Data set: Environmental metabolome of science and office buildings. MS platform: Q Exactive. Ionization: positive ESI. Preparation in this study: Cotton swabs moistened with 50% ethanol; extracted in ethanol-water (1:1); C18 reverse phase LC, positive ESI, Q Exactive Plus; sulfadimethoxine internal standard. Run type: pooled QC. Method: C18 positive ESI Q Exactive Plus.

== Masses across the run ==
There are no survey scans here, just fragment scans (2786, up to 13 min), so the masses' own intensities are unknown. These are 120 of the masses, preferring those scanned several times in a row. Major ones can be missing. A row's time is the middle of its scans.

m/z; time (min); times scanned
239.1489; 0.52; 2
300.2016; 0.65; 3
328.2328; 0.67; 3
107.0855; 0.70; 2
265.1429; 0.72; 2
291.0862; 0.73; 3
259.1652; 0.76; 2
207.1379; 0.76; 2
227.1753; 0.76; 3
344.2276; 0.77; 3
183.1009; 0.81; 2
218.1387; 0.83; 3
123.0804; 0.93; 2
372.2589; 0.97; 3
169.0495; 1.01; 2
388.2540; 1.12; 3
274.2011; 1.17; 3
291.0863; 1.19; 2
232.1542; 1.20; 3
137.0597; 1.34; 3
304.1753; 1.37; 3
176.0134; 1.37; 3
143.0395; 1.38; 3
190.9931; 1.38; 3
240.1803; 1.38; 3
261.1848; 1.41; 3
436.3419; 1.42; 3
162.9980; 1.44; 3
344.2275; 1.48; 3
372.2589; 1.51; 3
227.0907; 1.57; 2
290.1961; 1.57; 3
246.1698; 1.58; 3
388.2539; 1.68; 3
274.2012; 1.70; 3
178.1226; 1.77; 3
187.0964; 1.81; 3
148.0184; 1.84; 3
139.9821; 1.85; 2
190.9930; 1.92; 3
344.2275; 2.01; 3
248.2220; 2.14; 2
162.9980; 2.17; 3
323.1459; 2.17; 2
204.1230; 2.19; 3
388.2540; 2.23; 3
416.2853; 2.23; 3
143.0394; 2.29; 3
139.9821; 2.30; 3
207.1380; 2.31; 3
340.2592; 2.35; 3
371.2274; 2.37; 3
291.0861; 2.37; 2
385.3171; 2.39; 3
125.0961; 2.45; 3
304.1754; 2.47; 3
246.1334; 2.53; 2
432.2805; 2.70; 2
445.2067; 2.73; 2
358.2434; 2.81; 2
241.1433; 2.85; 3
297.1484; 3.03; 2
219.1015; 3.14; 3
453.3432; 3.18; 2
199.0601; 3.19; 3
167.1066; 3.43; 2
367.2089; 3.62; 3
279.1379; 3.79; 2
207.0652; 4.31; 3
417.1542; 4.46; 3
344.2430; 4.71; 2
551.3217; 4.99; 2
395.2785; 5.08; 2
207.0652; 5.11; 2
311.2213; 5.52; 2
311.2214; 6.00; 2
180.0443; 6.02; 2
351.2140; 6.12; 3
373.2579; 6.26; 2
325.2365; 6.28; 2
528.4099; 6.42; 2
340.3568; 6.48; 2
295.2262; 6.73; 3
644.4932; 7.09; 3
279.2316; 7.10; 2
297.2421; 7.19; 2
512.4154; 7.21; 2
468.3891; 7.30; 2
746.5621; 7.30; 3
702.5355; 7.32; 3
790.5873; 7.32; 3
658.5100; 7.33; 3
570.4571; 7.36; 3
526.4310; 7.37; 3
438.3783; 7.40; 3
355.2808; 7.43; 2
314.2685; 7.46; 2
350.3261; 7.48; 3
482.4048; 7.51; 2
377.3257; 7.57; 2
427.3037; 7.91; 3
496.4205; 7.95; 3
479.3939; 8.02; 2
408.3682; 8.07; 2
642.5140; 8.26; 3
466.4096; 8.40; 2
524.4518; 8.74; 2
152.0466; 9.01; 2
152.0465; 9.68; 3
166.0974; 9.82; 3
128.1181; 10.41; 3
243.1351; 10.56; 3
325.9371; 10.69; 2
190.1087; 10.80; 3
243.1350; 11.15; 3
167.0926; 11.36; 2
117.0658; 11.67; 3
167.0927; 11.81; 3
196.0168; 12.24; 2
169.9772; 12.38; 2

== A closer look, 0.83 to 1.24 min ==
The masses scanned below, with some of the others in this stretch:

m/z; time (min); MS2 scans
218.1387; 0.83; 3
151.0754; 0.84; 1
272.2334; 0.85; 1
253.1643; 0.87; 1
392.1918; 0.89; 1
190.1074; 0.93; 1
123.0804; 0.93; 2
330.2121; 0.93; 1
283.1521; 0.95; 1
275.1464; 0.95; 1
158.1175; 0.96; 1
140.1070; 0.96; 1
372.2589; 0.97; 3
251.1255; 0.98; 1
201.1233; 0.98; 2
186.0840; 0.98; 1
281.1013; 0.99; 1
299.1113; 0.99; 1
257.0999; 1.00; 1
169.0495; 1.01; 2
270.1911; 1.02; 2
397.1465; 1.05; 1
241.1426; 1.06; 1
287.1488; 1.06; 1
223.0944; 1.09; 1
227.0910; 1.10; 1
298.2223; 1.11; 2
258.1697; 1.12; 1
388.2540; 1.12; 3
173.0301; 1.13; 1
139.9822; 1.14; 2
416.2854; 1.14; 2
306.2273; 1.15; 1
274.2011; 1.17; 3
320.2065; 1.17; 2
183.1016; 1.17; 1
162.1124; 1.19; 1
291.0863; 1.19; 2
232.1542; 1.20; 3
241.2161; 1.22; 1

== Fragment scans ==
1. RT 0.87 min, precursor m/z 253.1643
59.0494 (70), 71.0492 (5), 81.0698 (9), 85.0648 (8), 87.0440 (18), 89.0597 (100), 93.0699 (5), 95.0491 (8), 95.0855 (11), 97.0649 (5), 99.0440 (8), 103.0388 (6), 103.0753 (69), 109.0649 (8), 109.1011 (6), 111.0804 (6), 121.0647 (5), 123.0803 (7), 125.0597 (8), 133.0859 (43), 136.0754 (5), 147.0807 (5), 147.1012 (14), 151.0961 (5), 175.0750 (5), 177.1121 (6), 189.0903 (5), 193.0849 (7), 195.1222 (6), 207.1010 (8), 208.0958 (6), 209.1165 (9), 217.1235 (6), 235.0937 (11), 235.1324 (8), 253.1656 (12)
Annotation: [M+H]+ of C11H24O6, probably 2,5,8,11,14-Pentaoxahexadecan-16-ol, COCCOCCOCCOCCOCCO.
Peaks:
- 253.1656 = C11H25O6+ precursor
- 195.1222 = C8H19O5+ (*OCCOCCOCCOCCO)
- 177.1121 = C8H17O4+ (C3H8O2 lost)
- 151.0961 = C6H15O4+ (*OCCOCCOCCO)
- 147.1012 = C7H15O3+ (*CCOCCOCCOC)
- 133.0859 = C6H13O3+
- 125.0597 = C7H9O2+
- 123.0803 = C8H11O+
- 121.0647 = C8H9O+
- 111.0804 = C7H11O+
- 109.1011 = C8H13+
- 109.0649 = C7H9O+
- 103.0753 = C5H11O2+ (*CCOCCOC)
- 103.0388 = C4H7O3+
- 99.0440 = C5H7O2+
- 97.0649 = C6H9O+
- 95.0855 = C7H11+
- 95.0491 = C6H7O+
- 93.0699 = C7H9+
- 89.0597 = C4H9O2+
- 87.0440 = C4H7O2+
- 85.0648 = C5H9O+
- 81.0698 = C6H9+
- 71.0492 = C4H7O+
- 59.0494 = C3H7O+
Ranked candidates for C11H24O6 [M+H]+:
- 2,5,8,11,14-Pentaoxahexadecan-16-ol, COCCOCCOCCOCCOCCO (0.87)
- not listed (0.13)

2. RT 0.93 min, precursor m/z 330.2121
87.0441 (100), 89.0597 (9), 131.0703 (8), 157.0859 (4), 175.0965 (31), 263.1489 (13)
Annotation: Small ions: 89.0597 C4H9O2+, 87.0441 C4H7O2+.

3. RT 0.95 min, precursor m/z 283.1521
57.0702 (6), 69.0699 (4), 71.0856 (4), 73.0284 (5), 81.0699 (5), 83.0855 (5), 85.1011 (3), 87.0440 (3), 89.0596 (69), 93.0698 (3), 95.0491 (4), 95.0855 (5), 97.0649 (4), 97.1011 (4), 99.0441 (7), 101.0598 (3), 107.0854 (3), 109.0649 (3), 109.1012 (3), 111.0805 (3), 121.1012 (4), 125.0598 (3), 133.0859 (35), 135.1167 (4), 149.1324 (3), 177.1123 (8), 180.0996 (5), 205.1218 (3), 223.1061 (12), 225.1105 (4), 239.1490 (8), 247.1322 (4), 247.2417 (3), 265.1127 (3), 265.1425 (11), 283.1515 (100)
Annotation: Precursor loses H2O to 265.1425. Small ions: 135.1167 C10H15+, 133.0859 C6H13O3+, 121.1012 C9H13+, 111.0805 C7H11O+, 99.0441 C5H7O2+, 97.1011 C7H13+, 97.0649 C6H9O+, 95.0855 C7H11+, 95.0491 C6H7O+, 89.0596 C4H9O2+, 83.0855 C6H11+, 81.0699 C6H9+, 73.0284 C3H5O2+, 71.0856 C5H11+, 69.0699 C5H9+, 57.0702 C4H9+. Possible markers: 133.0859 (polyethylene glycol unit), 89.0596 (polyethylene glycol unit).

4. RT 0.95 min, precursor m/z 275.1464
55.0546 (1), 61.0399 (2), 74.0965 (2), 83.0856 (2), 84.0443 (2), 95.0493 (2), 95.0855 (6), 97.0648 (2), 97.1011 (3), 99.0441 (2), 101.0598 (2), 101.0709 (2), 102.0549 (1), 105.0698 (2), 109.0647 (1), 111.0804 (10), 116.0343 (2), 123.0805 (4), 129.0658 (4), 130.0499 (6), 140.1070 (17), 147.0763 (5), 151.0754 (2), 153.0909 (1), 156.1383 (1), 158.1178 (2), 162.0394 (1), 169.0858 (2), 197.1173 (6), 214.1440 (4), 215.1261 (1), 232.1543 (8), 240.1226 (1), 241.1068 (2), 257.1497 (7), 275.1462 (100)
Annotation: Elutes with scan 1, and together they fit one molecule, C11H24O6, as [M+H]+ there and [M+Na]+ here. So this ion is probably C11H24NaO6+.

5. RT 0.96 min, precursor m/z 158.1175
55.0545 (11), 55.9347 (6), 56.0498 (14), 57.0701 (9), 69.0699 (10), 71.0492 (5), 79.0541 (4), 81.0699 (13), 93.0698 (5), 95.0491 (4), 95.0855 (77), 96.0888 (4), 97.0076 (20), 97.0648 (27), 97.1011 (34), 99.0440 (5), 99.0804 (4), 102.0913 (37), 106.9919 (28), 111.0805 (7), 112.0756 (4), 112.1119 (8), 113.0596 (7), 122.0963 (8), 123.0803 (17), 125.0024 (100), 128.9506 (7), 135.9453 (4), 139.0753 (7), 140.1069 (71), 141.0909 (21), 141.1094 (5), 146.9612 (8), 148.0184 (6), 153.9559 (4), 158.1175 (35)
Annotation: Composition C8H16NO2+; not identified further.
Peaks:
- 158.1175 = C8H16NO2+ precursor
- 141.0909 = C8H13O2+ (NH3 lost)
- 140.1069 = C8H14NO+ (H2O lost)
- 123.0803 = C8H11O+ (H2O + NH3 lost)
- 122.0963 = C8H12N+ (2 H2O lost)
- 113.0596 = C6H9O2+ (C2H7N lost)
- 112.1119 = C7H14N+ (CH2O2 lost)
- 112.0756 = C6H10NO+ (C2H6O lost)
- 111.0805 = C7H11O+ (CH5NO lost)
- 102.0913 = C5H12NO+ (C3H4O lost)
- 99.0440 = C5H7O2+ (C3H9N lost)
- 97.1011 = C7H13+ (CH3NO2 lost)
- 97.0648 = C6H9O+ (C2H7NO lost)
- 95.0855 = C7H11+ (CH5NO2 lost)
- 95.0491 = C6H7O+
- 93.0698 = C7H9+
- 81.0699 = C6H9+ (C2H7NO2 lost)
- 79.0541 = C6H7+
- 71.0492 = C4H7O+ (C4H9NO lost)
- 69.0699 = C5H9+ (C3H7NO2 lost)
- 57.0701 = C4H9+
- 56.0498 = C3H6N+
- 55.0545 = C4H7+

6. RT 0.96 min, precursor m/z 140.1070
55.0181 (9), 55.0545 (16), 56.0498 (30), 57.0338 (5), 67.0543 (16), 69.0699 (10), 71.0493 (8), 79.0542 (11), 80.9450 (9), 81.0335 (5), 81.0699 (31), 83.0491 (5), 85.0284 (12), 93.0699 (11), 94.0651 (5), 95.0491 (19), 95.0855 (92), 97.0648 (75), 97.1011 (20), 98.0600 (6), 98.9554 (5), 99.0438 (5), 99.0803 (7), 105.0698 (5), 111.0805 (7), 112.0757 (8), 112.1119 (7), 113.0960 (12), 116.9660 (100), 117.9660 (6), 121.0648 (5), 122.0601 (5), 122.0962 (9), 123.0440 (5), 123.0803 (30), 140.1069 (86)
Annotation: Composition C8H14NO+; not identified further.
Peaks:
- 140.1069 = C8H14NO+ precursor
- 123.0803 = C8H11O+ (NH3 lost)
- 122.0962 = C8H12N+ (H2O lost)
- 113.0960 = C7H13O+ (HCN lost)
- 112.1119 = C7H14N+ (CO lost)
- 112.0757 = C6H10NO+ (C2H4 lost)
- 111.0805 = C7H11O+ (CH3N lost)
- 105.0698 = C8H9+ (H2O + NH3 lost)
- 99.0803 = C6H11O+ (C2H3N lost)
- 98.0600 = C5H8NO+ (C3H6 lost)
- 97.1011 = C7H13+ (HNCO lost)
- 97.0648 = C6H9O+ (C2H5N lost)
- 95.0855 = C7H11+ (CH3NO lost)
- 95.0491 = C6H7O+ (C2H7N lost)
- 94.0651 = C6H8N+ (C2H6O lost)
- 93.0699 = C7H9+ (CH5NO lost)
- 83.0491 = C5H7O+ (C3H7N lost)
- 81.0699 = C6H9+ (C2H5NO lost)
- 81.0335 = C5H5O+ (C3H9N lost)
- 79.0542 = C6H7+ (C2H7NO lost)
- 71.0493 = C4H7O+ (C4H7N lost)
- 69.0699 = C5H9+ (C3H5NO lost)
- 67.0543 = C5H7+ (C3H7NO lost)
- 57.0338 = C3H5O+ (C5H9N lost)
- 56.0498 = C3H6N+ (C5H8O lost)
- 55.0545 = C4H7+ (C4H7NO lost)
- 55.0181 = C3H3O+ (C5H11N lost)

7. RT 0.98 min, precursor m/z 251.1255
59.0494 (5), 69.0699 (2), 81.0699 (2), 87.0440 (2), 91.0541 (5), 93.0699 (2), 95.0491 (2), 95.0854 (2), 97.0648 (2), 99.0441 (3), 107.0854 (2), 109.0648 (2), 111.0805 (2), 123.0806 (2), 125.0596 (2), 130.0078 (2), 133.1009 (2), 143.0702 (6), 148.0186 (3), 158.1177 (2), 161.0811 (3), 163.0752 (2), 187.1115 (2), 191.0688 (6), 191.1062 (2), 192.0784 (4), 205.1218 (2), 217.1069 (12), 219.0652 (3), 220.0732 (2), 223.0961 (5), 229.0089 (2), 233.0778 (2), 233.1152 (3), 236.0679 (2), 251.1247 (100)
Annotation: Precursor loses H2O to 233.1152. Small ions: 161.0811 C7H13O4+, 158.1177 C8H16NO2+, 143.0702 C7H11O3+, 133.1009 C10H13+, 125.0596 C7H9O2+, 123.0806 C8H11O+, 111.0805 C7H11O+, 109.0648 C7H9O+, 107.0854 C8H11+, 99.0441 C5H7O2+, 97.0648 C6H9O+, 95.0854 C7H11+, 95.0491 C6H7O+, 93.0699 C7H9+, 87.0440 C4H7O2+, 81.0699 C6H9+, 69.0699 C5H9+, 59.0494 C3H7O+.

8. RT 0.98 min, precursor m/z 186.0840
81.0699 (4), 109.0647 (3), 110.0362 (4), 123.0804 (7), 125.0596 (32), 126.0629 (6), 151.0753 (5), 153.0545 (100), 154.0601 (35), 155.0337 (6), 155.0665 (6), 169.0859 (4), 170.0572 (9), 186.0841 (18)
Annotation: Likely formula C9H12O4 ([M+H]+, ion C9H13O4+). What was isolated is the M+1 isotope of that ion.

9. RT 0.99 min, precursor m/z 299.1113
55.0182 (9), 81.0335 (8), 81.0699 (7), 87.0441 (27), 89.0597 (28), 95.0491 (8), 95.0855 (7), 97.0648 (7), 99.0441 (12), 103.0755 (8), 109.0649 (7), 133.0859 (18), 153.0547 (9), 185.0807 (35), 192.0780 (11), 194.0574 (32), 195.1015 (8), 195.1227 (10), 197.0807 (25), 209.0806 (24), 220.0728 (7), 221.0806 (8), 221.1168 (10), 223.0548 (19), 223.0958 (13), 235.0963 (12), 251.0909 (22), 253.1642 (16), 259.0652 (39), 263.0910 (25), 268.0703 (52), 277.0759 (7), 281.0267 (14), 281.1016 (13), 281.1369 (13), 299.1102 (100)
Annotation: Precursor loses H2O to 281.1016, CH5N to 268.0703, 2 H2O to 263.0910, CH2O2 + H2O to 235.0963. Small ions: 153.0547 C8H9O3+, 133.0859 C6H13O3+, 109.0649 C7H9O+, 103.0755 C5H11O2+, 99.0441 C5H7O2+, 97.0648 C6H9O+, 95.0855 C7H11+, 95.0491 C6H7O+, 89.0597 C4H9O2+, 87.0441 C4H7O2+, 81.0699 C6H9+, 81.0335 C5H5O+, 55.0182 C3H3O+. Possible markers: 133.0859 (polyethylene glycol unit), 89.0597 (polyethylene glycol unit).

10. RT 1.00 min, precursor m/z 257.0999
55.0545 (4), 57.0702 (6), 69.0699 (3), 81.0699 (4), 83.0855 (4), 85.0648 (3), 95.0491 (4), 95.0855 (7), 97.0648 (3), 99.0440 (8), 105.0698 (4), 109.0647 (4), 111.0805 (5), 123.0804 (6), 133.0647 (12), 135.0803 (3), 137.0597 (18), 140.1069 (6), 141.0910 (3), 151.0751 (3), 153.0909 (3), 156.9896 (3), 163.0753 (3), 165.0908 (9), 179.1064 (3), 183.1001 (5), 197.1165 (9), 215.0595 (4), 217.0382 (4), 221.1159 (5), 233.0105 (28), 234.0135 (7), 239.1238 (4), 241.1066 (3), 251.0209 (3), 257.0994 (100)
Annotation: Ion formula probably C10H18NaO6+. Another ion of the same compound would help confirm this.
Peaks:
- 257.0994 = C10H18NaO6+ precursor
- 165.0908 = C10H13O2+
- 163.0753 = C10H11O2+
- 153.0909 = C9H13O2+
- 151.0751 = C9H11O2+
- 141.0910 = C8H13O2+
- 137.0597 = C8H9O2+
- 135.0803 = C9H11O+
- 133.0647 = C9H9O+
- 123.0804 = C8H11O+
- 111.0805 = C7H11O+
- 109.0647 = C7H9O+
- 105.0698 = C8H9+
- 99.0440 = C5H7O2+
- 97.0648 = C6H9O+
- 95.0855 = C7H11+
- 95.0491 = C6H7O+
- 85.0648 = C5H9O+
- 83.0855 = C6H11+
- 81.0699 = C6H9+
- 69.0699 = C5H9+
- 57.0702 = C4H9+
- 55.0545 = C4H7+

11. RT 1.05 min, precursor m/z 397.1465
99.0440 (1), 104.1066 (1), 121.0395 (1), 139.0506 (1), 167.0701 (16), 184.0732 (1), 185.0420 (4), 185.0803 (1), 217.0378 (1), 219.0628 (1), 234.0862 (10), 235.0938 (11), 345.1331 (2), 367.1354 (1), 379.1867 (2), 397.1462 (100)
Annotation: [M+Na]+ of C17H26O9; a weak lead is Dihydrosyringin, COc1cc(CCCO)cc(OC)c1OC1OC(CO)C(O)C(O)C1O or something close to it.
Peaks:
- 397.1462 = C17H26NaO9+ precursor
- 367.1354 = C16H24NaO8+ (CH2O lost)
- 235.0938 = C11H16NaO4+
- 234.0862 = C11H15NaO4+•
- 219.0628 = C10H12NaO4+
- 185.0803 = C9H13O4+
- 185.0420 = C6H10NaO5+
- 167.0701 = C9H11O3+
Ranked candidates for C17H26O9 [M+Na]+:
- Dihydrosyringin, COc1cc(CCCO)cc(OC)c1OC1OC(CO)C(O)C(O)C1O (0.41)
- not listed (0.59)

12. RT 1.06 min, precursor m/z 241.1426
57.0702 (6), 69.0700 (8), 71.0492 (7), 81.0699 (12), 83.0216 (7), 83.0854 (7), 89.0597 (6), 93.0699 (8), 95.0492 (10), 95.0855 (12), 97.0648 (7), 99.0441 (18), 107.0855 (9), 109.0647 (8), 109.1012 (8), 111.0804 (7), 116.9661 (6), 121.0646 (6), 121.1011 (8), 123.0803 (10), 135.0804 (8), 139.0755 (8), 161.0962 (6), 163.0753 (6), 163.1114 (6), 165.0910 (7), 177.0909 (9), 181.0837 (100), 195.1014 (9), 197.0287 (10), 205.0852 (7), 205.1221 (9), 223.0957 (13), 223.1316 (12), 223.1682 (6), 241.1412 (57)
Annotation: Precursor loses H2O to 223.1316, C6H10O4 to 95.0855. Small ions: 165.0910 C10H13O2+, 163.1114 C11H15O+, 139.0755 C8H11O2+, 135.0804 C9H11O+, 123.0803 C8H11O+, 121.1011 C9H13+, 121.0646 C8H9O+, 111.0804 C7H11O+, 109.1012 C8H13+, 109.0647 C7H9O+, 107.0855 C8H11+, 99.0441 C5H7O2+, 97.0648 C6H9O+, 95.0855 C7H11+, 95.0492 C6H7O+, 93.0699 C7H9+, 89.0597 C4H9O2+, 83.0854 C6H11+, 81.0699 C6H9+, 71.0492 C4H7O+, 69.0700 C5H9+, 57.0702 C4H9+.

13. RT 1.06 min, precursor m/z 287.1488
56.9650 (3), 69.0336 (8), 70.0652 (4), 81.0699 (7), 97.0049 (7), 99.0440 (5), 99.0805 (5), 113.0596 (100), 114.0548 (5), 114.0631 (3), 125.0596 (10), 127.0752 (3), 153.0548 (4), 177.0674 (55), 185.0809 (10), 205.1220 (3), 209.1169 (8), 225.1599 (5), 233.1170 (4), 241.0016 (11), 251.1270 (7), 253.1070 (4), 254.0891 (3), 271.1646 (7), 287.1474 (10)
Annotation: [M+H]+ of C14H22O6; best candidate, uncertain: C=C(C)C(=O)OCCOCCOCCOC(=O)C(=C)C.
Peaks:
- 287.1474 = C14H23O6+ precursor
- 251.1270 = C14H19O4+ (2 H2O lost)
- 209.1169 = C12H17O3+ (C2H6O3 lost)
- 185.0809 = C9H13O4+
- 125.0596 = C7H9O2+
- 113.0596 = C6H9O2+
- 99.0805 = C6H11O+
- 99.0440 = C5H7O2+
- 81.0699 = C6H9+
- 69.0336 = C4H5O+
Ranked candidates for C14H22O6 [M+H]+:
- C=C(C)C(=O)OCCOCCOCCOC(=O)C(=C)C (0.53)
- not listed (0.47)

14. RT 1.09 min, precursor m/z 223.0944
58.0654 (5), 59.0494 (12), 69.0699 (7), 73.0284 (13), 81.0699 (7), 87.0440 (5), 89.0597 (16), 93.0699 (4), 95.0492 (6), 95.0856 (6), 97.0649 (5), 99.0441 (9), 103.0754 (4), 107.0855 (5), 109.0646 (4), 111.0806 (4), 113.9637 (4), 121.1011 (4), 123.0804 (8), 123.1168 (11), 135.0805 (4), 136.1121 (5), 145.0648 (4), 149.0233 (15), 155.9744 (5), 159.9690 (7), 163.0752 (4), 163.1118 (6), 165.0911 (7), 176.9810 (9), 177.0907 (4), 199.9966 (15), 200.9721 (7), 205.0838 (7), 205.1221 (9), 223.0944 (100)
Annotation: Ion formula probably C10H16NaO4+. Another ion of the same compound would help confirm this.
Peaks:
- 223.0944 = C10H16NaO4+ precursor
- 205.0838 = C10H14NaO3+ (H2O lost)
- 165.0911 = C10H13O2+
- 163.0752 = C10H11O2+
- 145.0648 = C10H9O+
- 135.0805 = C9H11O+
- 123.0804 = C8H11O+
- 121.1011 = C9H13+
- 111.0806 = C7H11O+
- 109.0646 = C7H9O+
- 107.0855 = C8H11+
- 103.0754 = C5H11O2+
- 99.0441 = C5H7O2+
- 97.0649 = C6H9O+
- 95.0856 = C7H11+
- 95.0492 = C6H7O+
- 93.0699 = C7H9+
- 89.0597 = C4H9O2+
- 87.0440 = C4H7O2+
- 81.0699 = C6H9+
- 73.0284 = C3H5O2+
- 69.0699 = C5H9+
- 59.0494 = C3H7O+

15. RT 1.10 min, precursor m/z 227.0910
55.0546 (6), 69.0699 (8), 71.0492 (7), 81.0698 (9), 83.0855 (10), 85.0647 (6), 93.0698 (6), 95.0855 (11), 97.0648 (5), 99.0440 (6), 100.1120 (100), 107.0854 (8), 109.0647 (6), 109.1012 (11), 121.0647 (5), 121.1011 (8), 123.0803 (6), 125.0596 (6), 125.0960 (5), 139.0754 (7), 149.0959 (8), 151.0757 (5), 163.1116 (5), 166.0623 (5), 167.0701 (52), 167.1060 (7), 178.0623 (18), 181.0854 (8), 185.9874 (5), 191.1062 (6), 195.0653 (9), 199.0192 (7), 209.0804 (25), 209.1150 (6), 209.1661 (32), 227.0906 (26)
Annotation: Likely formula C11H14O5 ([M+H]+, ion C11H15O5+).

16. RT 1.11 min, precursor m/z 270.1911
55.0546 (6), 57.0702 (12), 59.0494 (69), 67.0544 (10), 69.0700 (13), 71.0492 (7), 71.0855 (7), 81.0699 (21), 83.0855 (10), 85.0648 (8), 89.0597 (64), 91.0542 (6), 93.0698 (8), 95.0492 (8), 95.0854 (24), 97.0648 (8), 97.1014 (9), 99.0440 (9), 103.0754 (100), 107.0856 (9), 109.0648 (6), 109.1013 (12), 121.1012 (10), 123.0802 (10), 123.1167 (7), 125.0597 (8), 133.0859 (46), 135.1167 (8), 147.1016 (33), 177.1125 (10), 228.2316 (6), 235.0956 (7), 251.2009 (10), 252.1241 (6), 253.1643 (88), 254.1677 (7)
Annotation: [M+NH4]+ of C11H24O6, probably 2,5,8,11,14-Pentaoxahexadecan-16-ol, COCCOCCOCCOCCOCCO. Class: Organooxygen compounds.
Peaks:
- 253.1643 = C11H25O6+ (NH3 lost)
- 177.1125 = C8H17O4+
- 147.1016 = C7H15O3+ (*CCOCCOCCOC)
- 135.1167 = C10H15+
- 133.0859 = C6H13O3+
- 125.0597 = C7H9O2+
- 123.1167 = C9H15+
- 123.0802 = C8H11O+
- 121.1012 = C9H13+
- 109.1013 = C8H13+
- 109.0648 = C7H9O+
- 107.0856 = C8H11+
- 103.0754 = C5H11O2+ (*CCOCCOC)
- 99.0440 = C5H7O2+
- 97.1014 = C7H13+
- 97.0648 = C6H9O+
- 95.0854 = C7H11+
- 95.0492 = C6H7O+
- 93.0698 = C7H9+
- 91.0542 = C7H7+
- 89.0597 = C4H9O2+
- 85.0648 = C5H9O+
- 83.0855 = C6H11+
- 81.0699 = C6H9+
- 71.0855 = C5H11+
- 71.0492 = C4H7O+
- 69.0700 = C5H9+
- 67.0544 = C5H7+
- 59.0494 = C3H7O+
- 57.0702 = C4H9+
- 55.0546 = C4H7+
Ranked candidates for C11H24O6 [M+NH4]+:
- 2,5,8,11,14-Pentaoxahexadecan-16-ol, COCCOCCOCCOCCOCCO (0.87)
- not listed (0.13)

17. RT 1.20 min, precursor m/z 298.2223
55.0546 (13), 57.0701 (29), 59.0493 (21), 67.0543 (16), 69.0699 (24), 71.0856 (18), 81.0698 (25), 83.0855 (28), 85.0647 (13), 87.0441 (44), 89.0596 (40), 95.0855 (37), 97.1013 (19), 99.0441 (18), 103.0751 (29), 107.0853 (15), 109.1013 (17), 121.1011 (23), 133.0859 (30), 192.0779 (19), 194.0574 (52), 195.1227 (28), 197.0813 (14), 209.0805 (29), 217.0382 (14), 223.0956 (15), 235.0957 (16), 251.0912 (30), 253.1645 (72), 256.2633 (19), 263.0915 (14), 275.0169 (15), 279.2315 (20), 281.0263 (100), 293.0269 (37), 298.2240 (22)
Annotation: Likely formula C13H28O6 ([M+NH4]+, ion C13H32NO6+). This scan alone may not settle the call.
Peaks:
- 298.2240 = C13H32NO6+ precursor
- 253.1645 = C11H25O6+ (C2H7N lost)
- 195.1227 = C8H19O5+
- 133.0859 = C6H13O3+
- 121.1011 = C9H13+
- 109.1013 = C8H13+
- 107.0853 = C8H11+
- 103.0751 = C5H11O2+
- 99.0441 = C5H7O2+
- 97.1013 = C7H13+
- 95.0855 = C7H11+
- 89.0596 = C4H9O2+
- 87.0441 = C4H7O2+
- 85.0647 = C5H9O+
- 83.0855 = C6H11+
- 81.0698 = C6H9+
- 71.0856 = C5H11+
- 69.0699 = C5H9+
- 67.0543 = C5H7+
- 59.0493 = C3H7O+
- 57.0701 = C4H9+
- 55.0546 = C4H7+

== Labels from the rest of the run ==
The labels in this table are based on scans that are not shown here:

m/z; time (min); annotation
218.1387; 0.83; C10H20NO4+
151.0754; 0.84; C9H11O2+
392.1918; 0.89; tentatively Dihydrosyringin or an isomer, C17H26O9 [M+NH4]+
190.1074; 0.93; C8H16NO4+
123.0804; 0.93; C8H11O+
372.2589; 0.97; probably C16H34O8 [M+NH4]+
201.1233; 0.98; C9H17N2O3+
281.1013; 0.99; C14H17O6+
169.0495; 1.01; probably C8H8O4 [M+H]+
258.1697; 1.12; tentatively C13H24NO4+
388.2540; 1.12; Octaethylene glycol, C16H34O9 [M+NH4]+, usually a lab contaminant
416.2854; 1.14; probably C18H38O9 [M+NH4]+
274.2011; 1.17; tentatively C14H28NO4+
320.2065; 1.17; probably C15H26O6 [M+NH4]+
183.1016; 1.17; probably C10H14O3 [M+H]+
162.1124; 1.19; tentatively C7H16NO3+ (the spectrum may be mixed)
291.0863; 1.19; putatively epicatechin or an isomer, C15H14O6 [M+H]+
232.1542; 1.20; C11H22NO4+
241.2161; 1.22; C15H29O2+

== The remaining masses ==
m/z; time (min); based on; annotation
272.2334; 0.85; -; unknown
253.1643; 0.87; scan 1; likely 2,5,8,11,14-Pentaoxahexadecan-16-ol, C11H24O6 [M+H]+, usually a lab contaminant
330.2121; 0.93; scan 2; unknown
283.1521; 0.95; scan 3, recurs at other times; unknown (perhaps background, or a peak's tail)
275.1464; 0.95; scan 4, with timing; probably [M+Na]+ of the molecule that gives 253.1643 (likely 2,5,8,11,14-Pentaoxahexadecan-16-ol), usually a lab contaminant
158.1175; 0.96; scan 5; C8H16NO2+
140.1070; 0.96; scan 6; C8H14NO+
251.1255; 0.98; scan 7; unknown
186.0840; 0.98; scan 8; perhaps an isotope peak of C9H13O4+
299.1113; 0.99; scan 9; unknown
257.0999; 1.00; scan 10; tentatively C10H18NaO6+
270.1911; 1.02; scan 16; likely 2,5,8,11,14-Pentaoxahexadecan-16-ol, C11H24O6 [M+NH4]+, usually a lab contaminant
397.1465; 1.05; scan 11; tentatively Dihydrosyringin or an isomer, C17H26O9 [M+Na]+
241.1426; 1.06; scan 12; unknown
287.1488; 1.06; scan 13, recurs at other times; tentatively C=C(C)C(=O)OCCOCCOCCOC(=O)C(=C)C, C14H22O6 [M+H]+, usually a lab contaminant (perhaps background, or a peak's tail)
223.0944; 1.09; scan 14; tentatively C10H16NaO4+
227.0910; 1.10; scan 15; probably C11H14O5 [M+H]+
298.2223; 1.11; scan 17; probably C13H28O6 [M+NH4]+
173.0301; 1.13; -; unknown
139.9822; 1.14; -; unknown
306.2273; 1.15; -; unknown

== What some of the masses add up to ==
- At 0.87 min, 2 masses probably come from one molecule, likely 2,5,8,11,14-Pentaoxahexadecan-16-ol (C11H24O6), usually a lab contaminant: 253.1643 [M+H]+ and 275.1464 [M+Na]+.